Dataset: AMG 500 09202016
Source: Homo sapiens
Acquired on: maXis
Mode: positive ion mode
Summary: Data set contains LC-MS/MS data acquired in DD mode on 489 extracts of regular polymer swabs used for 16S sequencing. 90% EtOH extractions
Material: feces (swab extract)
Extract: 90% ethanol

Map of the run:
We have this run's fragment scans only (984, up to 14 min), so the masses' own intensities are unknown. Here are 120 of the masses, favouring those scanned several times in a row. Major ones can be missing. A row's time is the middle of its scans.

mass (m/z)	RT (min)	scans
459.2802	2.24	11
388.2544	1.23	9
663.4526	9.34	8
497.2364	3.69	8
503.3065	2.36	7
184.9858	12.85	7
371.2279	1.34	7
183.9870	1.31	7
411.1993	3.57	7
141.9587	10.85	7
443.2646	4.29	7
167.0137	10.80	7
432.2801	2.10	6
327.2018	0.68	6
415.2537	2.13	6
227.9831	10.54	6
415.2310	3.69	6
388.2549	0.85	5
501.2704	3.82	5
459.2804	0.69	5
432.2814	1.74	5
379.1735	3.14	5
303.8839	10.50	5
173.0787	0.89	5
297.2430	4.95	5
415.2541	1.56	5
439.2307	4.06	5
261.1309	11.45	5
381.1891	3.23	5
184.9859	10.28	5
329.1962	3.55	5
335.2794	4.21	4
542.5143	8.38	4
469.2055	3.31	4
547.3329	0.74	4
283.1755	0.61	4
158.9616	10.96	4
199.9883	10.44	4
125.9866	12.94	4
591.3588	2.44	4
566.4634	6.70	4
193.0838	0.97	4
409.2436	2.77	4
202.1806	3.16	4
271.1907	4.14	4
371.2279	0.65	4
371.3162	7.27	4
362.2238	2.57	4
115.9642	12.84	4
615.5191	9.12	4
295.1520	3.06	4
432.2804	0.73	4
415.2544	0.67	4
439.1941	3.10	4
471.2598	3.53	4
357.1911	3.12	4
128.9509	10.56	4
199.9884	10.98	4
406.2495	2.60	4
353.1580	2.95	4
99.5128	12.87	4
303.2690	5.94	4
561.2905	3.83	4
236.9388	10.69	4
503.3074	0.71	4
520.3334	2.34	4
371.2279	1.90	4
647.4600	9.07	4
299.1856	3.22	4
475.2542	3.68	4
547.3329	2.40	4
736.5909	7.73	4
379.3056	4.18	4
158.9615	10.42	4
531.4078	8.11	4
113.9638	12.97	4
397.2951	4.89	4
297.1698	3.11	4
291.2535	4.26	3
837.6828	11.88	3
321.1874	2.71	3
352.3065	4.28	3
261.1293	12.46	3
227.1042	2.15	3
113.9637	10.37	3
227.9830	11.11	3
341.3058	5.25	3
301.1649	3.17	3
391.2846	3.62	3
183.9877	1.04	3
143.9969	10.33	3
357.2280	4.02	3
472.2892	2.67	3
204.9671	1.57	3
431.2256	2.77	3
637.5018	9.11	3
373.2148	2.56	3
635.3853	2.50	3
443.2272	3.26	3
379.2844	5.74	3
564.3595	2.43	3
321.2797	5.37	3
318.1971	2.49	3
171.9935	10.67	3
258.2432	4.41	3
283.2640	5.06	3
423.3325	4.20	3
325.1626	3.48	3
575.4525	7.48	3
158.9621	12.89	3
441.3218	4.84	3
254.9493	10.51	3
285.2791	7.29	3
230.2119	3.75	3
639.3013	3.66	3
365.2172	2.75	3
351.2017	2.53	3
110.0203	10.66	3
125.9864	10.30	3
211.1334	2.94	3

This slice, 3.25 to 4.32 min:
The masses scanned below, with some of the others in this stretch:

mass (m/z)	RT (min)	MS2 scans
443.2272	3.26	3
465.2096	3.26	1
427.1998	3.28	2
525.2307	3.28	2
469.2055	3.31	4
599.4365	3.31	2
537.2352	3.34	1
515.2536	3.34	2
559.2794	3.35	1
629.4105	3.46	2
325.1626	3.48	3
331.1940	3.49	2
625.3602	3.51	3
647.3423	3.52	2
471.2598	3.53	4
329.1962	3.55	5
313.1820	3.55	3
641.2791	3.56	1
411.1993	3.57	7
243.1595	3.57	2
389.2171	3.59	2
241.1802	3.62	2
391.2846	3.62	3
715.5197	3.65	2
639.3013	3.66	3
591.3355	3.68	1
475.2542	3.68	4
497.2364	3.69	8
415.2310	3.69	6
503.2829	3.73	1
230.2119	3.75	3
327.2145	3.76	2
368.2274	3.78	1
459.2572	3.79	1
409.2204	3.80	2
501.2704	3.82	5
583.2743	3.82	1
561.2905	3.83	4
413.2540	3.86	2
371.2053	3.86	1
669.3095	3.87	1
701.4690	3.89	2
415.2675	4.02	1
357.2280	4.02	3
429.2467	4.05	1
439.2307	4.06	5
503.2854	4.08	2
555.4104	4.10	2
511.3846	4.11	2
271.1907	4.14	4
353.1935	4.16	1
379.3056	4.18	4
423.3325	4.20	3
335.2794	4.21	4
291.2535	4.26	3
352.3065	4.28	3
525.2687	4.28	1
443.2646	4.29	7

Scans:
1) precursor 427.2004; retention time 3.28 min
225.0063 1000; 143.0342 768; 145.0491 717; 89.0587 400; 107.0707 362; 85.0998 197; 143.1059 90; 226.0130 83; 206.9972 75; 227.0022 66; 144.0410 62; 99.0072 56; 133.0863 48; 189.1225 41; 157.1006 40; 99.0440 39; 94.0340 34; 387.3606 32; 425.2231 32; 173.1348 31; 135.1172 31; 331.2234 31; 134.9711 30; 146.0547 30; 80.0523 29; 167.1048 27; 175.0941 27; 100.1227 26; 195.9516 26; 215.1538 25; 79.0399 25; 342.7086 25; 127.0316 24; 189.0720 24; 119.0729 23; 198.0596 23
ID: Ion C18H35O9S+, likely [M+H]+ of C18H34O9S; structure open. (p = 0.94). Likely class: Fatty Acyls.
Assigned peaks:
- 89.0587: C4H9O2+
- 99.0072: C4H3O3+
- 107.0707: C4H11O3+
- 133.0863: C6H13O3+
- 143.0342: C6H7O4+
- 143.1059: C8H15O2+
- 145.0491: C6H9O4+
- 206.9972: C6H7O6S+
- 225.0063: C6H9O7S+
- 227.0022: C9H7O5S+
Structure candidates for C18H34O9S [M+H]+, most likely first:
- CCCCCCCCCCOCCOCCOC(=O)CC(C(=O)O)S(=O)(=O)O (in silico) 0.09
- CCCCCCCCCCOCCOCCOC(=O)C(CC(=O)O)S(=O)(=O)O (in silico) 0.07
- none of these 0.84

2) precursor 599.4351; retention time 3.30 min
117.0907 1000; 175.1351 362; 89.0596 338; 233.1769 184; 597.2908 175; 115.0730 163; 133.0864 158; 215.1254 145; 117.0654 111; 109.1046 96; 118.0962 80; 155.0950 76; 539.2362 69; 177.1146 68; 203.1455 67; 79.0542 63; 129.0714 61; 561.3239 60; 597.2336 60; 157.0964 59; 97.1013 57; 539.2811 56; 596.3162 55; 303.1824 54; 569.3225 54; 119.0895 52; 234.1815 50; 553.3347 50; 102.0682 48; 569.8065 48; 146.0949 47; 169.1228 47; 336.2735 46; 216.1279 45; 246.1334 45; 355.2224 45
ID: [M+H]+ of C30H62O11; best candidate, uncertain: PPG (10), CC(O)COC(C)COC(C)COC(C)COC(C)COC(C)COC(C)COC(C)COC(C)COC(C)CO. (p = 0.52).
Assigned peaks:
- 79.0542: C6H7+
- 89.0596: C4H9O2+
- 97.1013: C7H13+
- 117.0907: C6H13O2+
- 133.0864: C6H13O3+
- 169.1228: C10H17O2+
Structure candidates for C30H62O11 [M+H]+, most likely first:
- PPG (10), CC(O)COC(C)COC(C)COC(C)COC(C)COC(C)COC(C)COC(C)COC(C)COC(C)CO 0.52
- CC(O)COC(C)COC(C)COC(C)COC(C)COCC(C)OCC(C)OCC(C)OCC(C)OCC(C)O 0.18
- none of these 0.30

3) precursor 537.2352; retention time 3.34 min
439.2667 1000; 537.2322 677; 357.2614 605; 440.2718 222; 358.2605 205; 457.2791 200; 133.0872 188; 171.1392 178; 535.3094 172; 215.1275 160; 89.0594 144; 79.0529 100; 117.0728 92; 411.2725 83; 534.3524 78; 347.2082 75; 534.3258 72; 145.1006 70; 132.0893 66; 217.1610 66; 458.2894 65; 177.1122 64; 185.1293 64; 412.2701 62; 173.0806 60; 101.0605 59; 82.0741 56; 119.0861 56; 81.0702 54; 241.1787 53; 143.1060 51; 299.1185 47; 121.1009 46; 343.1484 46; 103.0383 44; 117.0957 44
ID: Ion C22H42NaO11S+, likely [M+Na]+ of C22H42O11S; structure open. (p = 0.89). Likely class: Fatty Acyls. Another ion of the same compound would help confirm this.
Assigned peaks:
- 81.0702: C6H9+
- 89.0594: C4H9O2+
- 101.0605: C5H9O2+
- 103.0383: C4H7O3+
- 117.0728: C6H13S+
- 119.0861: C9H11+
- 121.1009: C9H13+
- 143.1060: C8H15O2+
- 145.1006: C11H13+
- 173.0806: C8H13O4+
- 177.1122: C8H17O4+
- 215.1275: C11H19O4+
- 217.1610: C12H25OS+
- 347.2082: C17H31O7+
- 411.2725: C21H40NaO6+
- 439.2667: C22H40NaO7+ (loss of H2O4S)
- 457.2791: C22H42NaO8+ (loss of SO3)
- 537.2322: precursor

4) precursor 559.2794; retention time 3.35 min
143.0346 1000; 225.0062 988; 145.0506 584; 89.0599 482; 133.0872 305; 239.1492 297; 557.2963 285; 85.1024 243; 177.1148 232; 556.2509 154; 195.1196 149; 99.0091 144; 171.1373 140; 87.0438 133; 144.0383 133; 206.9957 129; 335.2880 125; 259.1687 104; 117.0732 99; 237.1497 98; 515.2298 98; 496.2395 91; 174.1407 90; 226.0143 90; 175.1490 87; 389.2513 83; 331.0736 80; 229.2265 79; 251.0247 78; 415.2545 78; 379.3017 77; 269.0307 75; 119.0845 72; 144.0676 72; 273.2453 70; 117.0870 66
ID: By mass alone: 89.0599 C4H9O2+, 87.0438 C4H7O2+.

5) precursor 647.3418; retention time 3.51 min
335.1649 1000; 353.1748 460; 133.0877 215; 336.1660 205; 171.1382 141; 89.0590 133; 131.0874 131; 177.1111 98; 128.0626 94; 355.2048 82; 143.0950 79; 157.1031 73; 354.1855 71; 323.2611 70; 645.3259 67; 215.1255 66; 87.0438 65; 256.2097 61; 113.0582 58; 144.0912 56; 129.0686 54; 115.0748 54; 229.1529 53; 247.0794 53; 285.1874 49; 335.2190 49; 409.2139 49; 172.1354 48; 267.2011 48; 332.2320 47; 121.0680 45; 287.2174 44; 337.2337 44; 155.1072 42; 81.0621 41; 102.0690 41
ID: Best ion formula, uncertain: C34H56NaO6S2+. Another ion of the same compound would help confirm this. (p = 0.87).
Assigned peaks:
- 87.0438: C4H7O2+
- 113.0582: C4H10NaO2+
- 115.0748: C6H11O2+
- 121.0680: C5H13OS+
- 155.1072: C9H15O2+
- 171.1382: C10H19O2+
- 215.1255: C9H20NaO4+
- 335.2190: C18H32NaO4+
- 337.2337: C18H34NaO4+

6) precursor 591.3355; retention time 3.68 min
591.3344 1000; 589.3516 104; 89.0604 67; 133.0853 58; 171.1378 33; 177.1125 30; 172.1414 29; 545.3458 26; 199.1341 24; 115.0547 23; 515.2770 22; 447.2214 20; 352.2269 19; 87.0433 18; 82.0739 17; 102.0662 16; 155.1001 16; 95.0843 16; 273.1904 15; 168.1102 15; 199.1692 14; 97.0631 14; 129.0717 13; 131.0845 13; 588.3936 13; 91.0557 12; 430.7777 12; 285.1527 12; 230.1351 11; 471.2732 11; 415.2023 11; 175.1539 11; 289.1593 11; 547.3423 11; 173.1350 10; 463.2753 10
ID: By mass alone: 115.0547 C9H7+, 89.0604 C4H9O2+, 87.0433 C4H7O2+.

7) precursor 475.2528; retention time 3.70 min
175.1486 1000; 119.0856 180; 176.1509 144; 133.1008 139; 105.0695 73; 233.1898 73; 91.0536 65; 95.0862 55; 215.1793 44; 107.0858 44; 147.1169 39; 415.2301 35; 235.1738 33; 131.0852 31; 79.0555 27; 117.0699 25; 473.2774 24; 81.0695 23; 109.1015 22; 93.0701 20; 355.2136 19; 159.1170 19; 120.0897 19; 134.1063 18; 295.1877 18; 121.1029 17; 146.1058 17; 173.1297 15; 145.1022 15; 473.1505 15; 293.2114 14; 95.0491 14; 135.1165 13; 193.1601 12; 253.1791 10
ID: Best ion formula, uncertain: C23H39O10+. This scan alone may not settle the call. (p = 0.55).
Assigned peaks:
- 91.0536: C7H7+
- 95.0862: C7H11+
- 105.0695: C8H9+
- 107.0858: C8H11+
- 119.0856: C9H11+
- 133.1008: C10H13+
- 175.1486: C13H19+
- 215.1793: C16H23+
- 233.1898: C16H25O+

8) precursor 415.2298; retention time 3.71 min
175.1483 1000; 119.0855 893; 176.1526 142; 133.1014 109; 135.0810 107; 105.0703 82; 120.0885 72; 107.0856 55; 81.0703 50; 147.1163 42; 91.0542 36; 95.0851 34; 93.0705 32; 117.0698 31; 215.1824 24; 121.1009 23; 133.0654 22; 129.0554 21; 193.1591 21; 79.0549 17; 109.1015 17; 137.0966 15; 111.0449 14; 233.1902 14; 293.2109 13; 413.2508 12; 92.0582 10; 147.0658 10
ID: Ion C21H35O8+, likely [M+H]+ of C21H34O8; structure open. This scan alone may not settle the call. (p = 0.83).
Assigned peaks:
- 81.0703: C6H9+
- 105.0703: C8H9+
- 107.0856: C8H11+
- 119.0855: C9H11+
- 133.1014: C10H13+
- 135.0810: C9H11O+
- 147.1163: C11H15+
- 175.1483: C13H19+

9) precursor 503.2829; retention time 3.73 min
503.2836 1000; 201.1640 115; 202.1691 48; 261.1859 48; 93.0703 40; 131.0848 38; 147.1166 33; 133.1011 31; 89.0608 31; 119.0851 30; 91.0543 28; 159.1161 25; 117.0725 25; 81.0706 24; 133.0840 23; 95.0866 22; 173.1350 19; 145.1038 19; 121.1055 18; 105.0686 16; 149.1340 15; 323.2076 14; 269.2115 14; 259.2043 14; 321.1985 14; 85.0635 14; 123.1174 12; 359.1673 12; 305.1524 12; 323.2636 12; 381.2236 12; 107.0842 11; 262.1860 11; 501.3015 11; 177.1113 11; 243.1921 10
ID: Best ion formula, uncertain: C21H39N6O8+. The call may need more than this one scan. (p = 0.57).
Assigned peaks:
- 81.0706: C6H9+
- 91.0543: C7H7+
- 93.0703: C7H9+
- 95.0866: C7H11+
- 119.0851: C9H11+
- 123.1174: C9H15+
- 131.0848: C10H11+
- 133.1011: C10H13+
- 147.1166: C11H15+
- 159.1161: C12H15+
- 177.1113: C8H17O4+
- 201.1640: C15H21+
- 243.1921: C10H23N6O+
- 261.1859: C17H25O2+
- 262.1860: C10H24N5O3+
- 269.2115: C16H29O3+
- 323.2636: C14H35N4O4+
- 359.1673: C13H23N6O6+
- 503.2836: precursor

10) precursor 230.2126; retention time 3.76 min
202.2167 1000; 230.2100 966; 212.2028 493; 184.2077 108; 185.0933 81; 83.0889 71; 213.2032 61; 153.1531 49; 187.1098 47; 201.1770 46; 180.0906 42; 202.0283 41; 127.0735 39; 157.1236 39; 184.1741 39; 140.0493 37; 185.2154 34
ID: Ion C13H28NO2+, likely [M+H]+ of C13H27NO2; structure open. This scan alone may not settle the call. (p = 0.79).
Assigned peaks:
- 202.2167: C12H28NO+ (loss of CO)
- 230.2100: precursor

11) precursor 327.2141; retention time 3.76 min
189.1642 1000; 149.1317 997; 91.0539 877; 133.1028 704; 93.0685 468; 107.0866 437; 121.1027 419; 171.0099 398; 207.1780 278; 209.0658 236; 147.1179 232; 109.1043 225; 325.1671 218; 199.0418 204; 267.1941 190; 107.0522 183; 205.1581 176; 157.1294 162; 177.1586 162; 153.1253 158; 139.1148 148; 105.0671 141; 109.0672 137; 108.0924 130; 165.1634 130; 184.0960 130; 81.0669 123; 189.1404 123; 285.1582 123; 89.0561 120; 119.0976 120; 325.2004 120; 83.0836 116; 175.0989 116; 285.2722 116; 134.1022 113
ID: Best ion formula, uncertain: C16H32NaO5+.

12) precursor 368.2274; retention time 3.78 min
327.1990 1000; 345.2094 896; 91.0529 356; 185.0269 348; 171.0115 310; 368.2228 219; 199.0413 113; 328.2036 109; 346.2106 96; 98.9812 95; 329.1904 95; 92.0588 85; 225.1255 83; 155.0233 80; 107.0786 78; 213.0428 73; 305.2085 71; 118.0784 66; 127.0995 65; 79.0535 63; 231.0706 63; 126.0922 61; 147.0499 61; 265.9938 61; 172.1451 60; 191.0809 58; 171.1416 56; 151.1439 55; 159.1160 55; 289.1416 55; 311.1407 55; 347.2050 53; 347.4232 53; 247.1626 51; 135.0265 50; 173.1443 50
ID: By mass alone: 126.0922 C7H12NO+, 79.0535 C6H7+.

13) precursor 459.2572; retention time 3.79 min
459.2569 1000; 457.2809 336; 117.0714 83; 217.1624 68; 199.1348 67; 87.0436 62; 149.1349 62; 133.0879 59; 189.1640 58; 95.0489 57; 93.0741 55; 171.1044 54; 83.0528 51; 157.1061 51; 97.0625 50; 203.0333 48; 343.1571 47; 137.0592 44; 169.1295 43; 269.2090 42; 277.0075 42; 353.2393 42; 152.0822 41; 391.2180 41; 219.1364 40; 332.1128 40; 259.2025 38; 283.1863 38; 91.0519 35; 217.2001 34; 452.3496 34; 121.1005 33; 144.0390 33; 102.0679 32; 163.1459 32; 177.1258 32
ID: By mass alone: 121.1005 C9H13+, 87.0436 C4H7O2+.

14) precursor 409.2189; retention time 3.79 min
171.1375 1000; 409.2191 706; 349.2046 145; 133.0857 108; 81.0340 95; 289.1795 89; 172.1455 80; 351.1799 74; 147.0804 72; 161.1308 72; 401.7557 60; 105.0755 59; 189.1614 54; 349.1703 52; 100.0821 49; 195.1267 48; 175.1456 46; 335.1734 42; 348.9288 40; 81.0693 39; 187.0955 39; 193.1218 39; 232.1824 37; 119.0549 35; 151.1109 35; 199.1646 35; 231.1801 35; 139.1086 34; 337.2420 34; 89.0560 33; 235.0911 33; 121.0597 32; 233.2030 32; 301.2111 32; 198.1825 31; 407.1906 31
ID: Best ion formula, uncertain: C20H34NaO7+. This scan alone may not settle the call. (p = 0.76).
Assigned peaks:
- 81.0340: C5H5O+
- 133.0857: C6H13O3+
- 147.0804: C10H11O+
- 171.1375: C10H19O2+
- 289.1795: C18H25O3+
- 409.2191: precursor

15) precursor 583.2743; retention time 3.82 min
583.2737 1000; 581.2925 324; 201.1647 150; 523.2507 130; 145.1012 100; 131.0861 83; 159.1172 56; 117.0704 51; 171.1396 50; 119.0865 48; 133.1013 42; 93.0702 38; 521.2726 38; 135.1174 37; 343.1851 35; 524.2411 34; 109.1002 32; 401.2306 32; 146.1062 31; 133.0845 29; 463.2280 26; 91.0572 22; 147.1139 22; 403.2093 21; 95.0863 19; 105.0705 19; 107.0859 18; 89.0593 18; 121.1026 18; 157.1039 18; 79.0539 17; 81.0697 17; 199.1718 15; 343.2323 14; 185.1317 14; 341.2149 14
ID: Best ion formula, uncertain: C27H44NaO12+. This scan alone may not settle the call. (p = 0.85).
Assigned peaks:
- 79.0539: C6H7+
- 81.0697: C6H9+
- 89.0593: C4H9O2+
- 93.0702: C7H9+
- 95.0863: C7H11+
- 105.0705: C8H9+
- 107.0859: C8H11+
- 109.1002: C8H13+
- 117.0704: C9H9+
- 119.0865: C9H11+
- 131.0861: C10H11+
- 133.1013: C10H13+
- 135.1174: C10H15+
- 145.1012: C11H13+
- 159.1172: C12H15+
- 185.1317: C14H17+
- 201.1647: C15H21+
- 341.2149: C15H33O8+
- 403.2093: C21H32NaO6+
- 463.2280: C23H36NaO8+
- 521.2726: C26H42NaO9+ (loss of CH2O3)
- 523.2507: C25H40NaO10+ (loss of C2H4O2)
- 583.2737: precursor

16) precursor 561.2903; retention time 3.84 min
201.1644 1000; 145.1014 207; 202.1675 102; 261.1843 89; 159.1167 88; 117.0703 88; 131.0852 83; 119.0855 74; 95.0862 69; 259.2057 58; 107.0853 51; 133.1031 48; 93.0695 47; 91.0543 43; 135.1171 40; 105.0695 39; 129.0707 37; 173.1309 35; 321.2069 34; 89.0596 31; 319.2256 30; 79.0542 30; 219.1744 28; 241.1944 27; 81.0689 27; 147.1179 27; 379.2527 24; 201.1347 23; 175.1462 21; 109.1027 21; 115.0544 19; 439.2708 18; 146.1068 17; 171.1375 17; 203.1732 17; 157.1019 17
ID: Best ion formula, uncertain: C27H45O12+. Another ion of the same compound would help confirm this. (p = 0.51).
Assigned peaks:
- 91.0543: C7H7+
- 93.0695: C7H9+
- 95.0862: C7H11+
- 107.0853: C8H11+
- 117.0703: C9H9+
- 119.0855: C9H11+
- 131.0852: C10H11+
- 135.1171: C10H15+
- 145.1014: C11H13+
- 159.1167: C12H15+
- 201.1644: C15H21+
- 259.2057: C18H27O+
- 261.1843: C17H25O2+

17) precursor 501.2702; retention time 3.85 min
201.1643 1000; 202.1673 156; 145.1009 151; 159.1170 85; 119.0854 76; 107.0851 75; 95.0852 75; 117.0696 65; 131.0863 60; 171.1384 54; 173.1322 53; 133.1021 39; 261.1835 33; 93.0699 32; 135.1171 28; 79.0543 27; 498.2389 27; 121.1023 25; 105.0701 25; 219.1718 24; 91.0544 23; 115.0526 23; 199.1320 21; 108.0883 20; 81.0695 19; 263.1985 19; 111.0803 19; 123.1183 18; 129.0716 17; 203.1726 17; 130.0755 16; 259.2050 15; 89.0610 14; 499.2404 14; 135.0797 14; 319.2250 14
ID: Best ion formula, uncertain: C25H41O10+. (p = 0.88).
Assigned peaks:
- 95.0852: C7H11+
- 107.0851: C8H11+
- 117.0696: C9H9+
- 119.0854: C9H11+
- 131.0863: C10H11+
- 145.1009: C11H13+
- 159.1170: C12H15+
- 171.1384: C10H19O2+
- 173.1322: C13H17+
- 201.1643: C15H21+

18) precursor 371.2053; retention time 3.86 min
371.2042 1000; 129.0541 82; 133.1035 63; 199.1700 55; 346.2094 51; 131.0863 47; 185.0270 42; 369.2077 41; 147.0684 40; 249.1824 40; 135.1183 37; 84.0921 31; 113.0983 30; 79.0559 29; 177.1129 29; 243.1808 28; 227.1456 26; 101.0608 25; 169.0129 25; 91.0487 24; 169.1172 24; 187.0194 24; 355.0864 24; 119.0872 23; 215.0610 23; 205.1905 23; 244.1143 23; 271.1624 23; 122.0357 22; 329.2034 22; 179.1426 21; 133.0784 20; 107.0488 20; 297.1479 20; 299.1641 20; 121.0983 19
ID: By mass alone: 131.0863 C10H11+, 101.0608 C5H9O2+.

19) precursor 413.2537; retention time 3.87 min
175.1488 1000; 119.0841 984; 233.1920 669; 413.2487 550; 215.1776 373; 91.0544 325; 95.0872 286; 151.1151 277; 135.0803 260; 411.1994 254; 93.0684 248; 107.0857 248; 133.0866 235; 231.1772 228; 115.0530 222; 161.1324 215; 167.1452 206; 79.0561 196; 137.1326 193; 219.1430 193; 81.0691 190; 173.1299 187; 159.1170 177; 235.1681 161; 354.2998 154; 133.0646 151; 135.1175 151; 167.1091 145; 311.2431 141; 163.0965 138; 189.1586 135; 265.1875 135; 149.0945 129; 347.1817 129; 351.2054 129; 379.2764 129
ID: Neutral losses: C6H12O6 to 233.1920. By mass alone: 161.1324 C12H17+, 159.1170 C12H15+, 137.1326 C10H17+, 135.1175 C10H15+, 133.0866 C6H13O3+, 107.0857 C8H11+, 91.0544 C7H7+, 81.0691 C6H9+.

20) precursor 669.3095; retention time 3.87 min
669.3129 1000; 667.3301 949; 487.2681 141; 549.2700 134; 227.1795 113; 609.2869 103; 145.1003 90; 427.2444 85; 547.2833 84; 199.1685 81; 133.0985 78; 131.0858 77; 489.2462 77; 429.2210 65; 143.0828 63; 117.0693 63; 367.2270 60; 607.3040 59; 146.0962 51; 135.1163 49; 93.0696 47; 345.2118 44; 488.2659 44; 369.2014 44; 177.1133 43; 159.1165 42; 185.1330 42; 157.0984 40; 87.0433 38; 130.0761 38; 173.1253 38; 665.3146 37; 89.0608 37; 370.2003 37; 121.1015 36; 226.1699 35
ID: Best ion formula, uncertain: C31H50NaO14+. This scan alone may not settle the call.

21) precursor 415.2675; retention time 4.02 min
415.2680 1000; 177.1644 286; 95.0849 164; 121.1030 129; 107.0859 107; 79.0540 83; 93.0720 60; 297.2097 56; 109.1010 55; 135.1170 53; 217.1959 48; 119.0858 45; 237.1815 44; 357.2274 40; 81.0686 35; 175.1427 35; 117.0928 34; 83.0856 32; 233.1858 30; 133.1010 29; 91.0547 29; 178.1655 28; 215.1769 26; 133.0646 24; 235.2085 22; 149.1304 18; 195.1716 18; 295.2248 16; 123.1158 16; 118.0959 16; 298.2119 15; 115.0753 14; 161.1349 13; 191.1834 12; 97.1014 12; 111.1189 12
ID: By mass alone: 135.1170 C10H15+, 133.1010 C10H13+, 119.0858 C9H11+, 109.1010 C8H13+, 107.0859 C8H11+, 95.0849 C7H11+, 91.0547 C7H7+, 83.0856 C6H11+, 79.0540 C6H7+.

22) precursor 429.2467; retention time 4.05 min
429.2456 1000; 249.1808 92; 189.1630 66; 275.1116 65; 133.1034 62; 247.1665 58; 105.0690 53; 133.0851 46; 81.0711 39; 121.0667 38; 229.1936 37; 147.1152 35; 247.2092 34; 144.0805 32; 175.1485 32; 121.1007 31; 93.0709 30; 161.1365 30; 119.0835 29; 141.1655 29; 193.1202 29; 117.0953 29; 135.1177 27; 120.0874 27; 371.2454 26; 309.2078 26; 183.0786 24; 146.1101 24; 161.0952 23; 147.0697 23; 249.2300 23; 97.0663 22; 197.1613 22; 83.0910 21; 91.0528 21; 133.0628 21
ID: By mass alone: 144.0805 C10H10N+, 135.1177 C10H15+, 121.1007 C9H13+, 93.0709 C7H9+.

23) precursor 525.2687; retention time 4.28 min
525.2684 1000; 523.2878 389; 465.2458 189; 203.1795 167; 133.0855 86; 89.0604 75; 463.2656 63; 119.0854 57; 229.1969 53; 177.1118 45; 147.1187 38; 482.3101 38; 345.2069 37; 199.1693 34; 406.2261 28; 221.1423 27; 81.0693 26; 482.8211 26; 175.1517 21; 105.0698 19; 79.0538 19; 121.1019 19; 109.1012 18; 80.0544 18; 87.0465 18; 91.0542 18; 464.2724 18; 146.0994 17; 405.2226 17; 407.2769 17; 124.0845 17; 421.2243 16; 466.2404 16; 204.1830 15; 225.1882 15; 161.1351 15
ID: Neutral losses: C2H4O2 to 465.2458. By mass alone: 119.0854 C9H11+, 89.0604 C4H9O2+, 81.0693 C6H9+.

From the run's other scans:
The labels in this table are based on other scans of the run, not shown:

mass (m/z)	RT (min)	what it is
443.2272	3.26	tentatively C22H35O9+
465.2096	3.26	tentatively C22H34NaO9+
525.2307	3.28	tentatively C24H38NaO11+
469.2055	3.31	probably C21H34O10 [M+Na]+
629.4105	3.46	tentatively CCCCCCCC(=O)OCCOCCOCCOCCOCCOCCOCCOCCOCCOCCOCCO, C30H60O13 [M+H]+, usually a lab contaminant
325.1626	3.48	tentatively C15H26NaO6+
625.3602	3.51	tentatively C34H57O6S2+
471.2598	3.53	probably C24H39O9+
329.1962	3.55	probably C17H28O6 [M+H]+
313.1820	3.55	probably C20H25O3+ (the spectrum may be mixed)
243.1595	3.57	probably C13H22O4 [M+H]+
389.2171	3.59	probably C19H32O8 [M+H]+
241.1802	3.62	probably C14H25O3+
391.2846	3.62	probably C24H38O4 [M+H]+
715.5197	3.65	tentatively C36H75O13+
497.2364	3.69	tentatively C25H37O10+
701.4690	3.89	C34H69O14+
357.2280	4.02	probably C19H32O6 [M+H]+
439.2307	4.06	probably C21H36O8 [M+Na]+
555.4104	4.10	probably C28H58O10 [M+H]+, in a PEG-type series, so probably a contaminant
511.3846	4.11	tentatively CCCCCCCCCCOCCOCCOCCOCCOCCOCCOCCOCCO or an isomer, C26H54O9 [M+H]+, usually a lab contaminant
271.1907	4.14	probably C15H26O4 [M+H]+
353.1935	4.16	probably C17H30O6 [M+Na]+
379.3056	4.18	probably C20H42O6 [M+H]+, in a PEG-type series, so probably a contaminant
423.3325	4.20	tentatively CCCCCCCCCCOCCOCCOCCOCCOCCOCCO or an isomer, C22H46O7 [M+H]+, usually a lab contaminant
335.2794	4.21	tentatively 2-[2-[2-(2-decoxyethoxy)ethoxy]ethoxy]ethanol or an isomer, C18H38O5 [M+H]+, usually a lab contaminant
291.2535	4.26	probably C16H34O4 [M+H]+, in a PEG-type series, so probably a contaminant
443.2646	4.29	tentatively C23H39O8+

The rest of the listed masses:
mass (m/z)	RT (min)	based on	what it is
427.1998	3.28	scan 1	probably C18H34O9S [M+H]+
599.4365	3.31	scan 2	tentatively PPG (10), C30H62O11 [M+H]+, usually a lab contaminant
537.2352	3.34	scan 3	probably C22H42O11S [M+Na]+
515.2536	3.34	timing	probably [M+H]+ of the molecule that gives 537.2352 (C22H42O11S)
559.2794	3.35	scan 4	unknown
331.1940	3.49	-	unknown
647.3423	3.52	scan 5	tentatively C34H56NaO6S2+
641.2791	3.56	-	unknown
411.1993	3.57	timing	probably [M+Na]+ of the molecule that gives 389.2171 (C19H32O8)
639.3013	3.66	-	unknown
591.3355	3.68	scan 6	unknown
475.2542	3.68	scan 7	tentatively C23H39O10+
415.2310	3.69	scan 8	probably C21H34O8 [M+H]+
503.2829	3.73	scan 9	tentatively C21H39N6O8+
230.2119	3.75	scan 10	probably C13H27NO2 [M+H]+
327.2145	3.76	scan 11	tentatively C16H32NaO5+
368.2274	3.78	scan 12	unknown
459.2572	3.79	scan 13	unknown
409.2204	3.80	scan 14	tentatively C20H34NaO7+
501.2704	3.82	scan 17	tentatively C25H41O10+
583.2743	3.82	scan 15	tentatively C27H44NaO12+
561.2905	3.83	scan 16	tentatively C27H45O12+
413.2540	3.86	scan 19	unknown
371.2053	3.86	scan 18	unknown
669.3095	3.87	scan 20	tentatively C31H50NaO14+
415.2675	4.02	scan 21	unknown
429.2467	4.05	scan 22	unknown
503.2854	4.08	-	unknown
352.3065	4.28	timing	probably [M+NH4]+ of the molecule that gives 335.2794 (C18H38O5), usually a lab contaminant
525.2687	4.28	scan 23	unknown

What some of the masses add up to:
- At 3.34 min, 2 masses probably come from one molecule, C22H42O11S: 537.2352 [M+Na]+ and 515.2536 [M+H]+.
- At 3.59 min, 2 masses probably come from one molecule, C19H32O8: 389.2171 [M+H]+ and 411.1993 [M+Na]+.
- At 4.21 min, 2 masses probably come from one molecule, tentatively 2-[2-[2-(2-decoxyethoxy)ethoxy]ethoxy]ethanol or an isomer (C18H38O5), usually a lab contaminant: 335.2794 [M+H]+ and 352.3065 [M+NH4]+.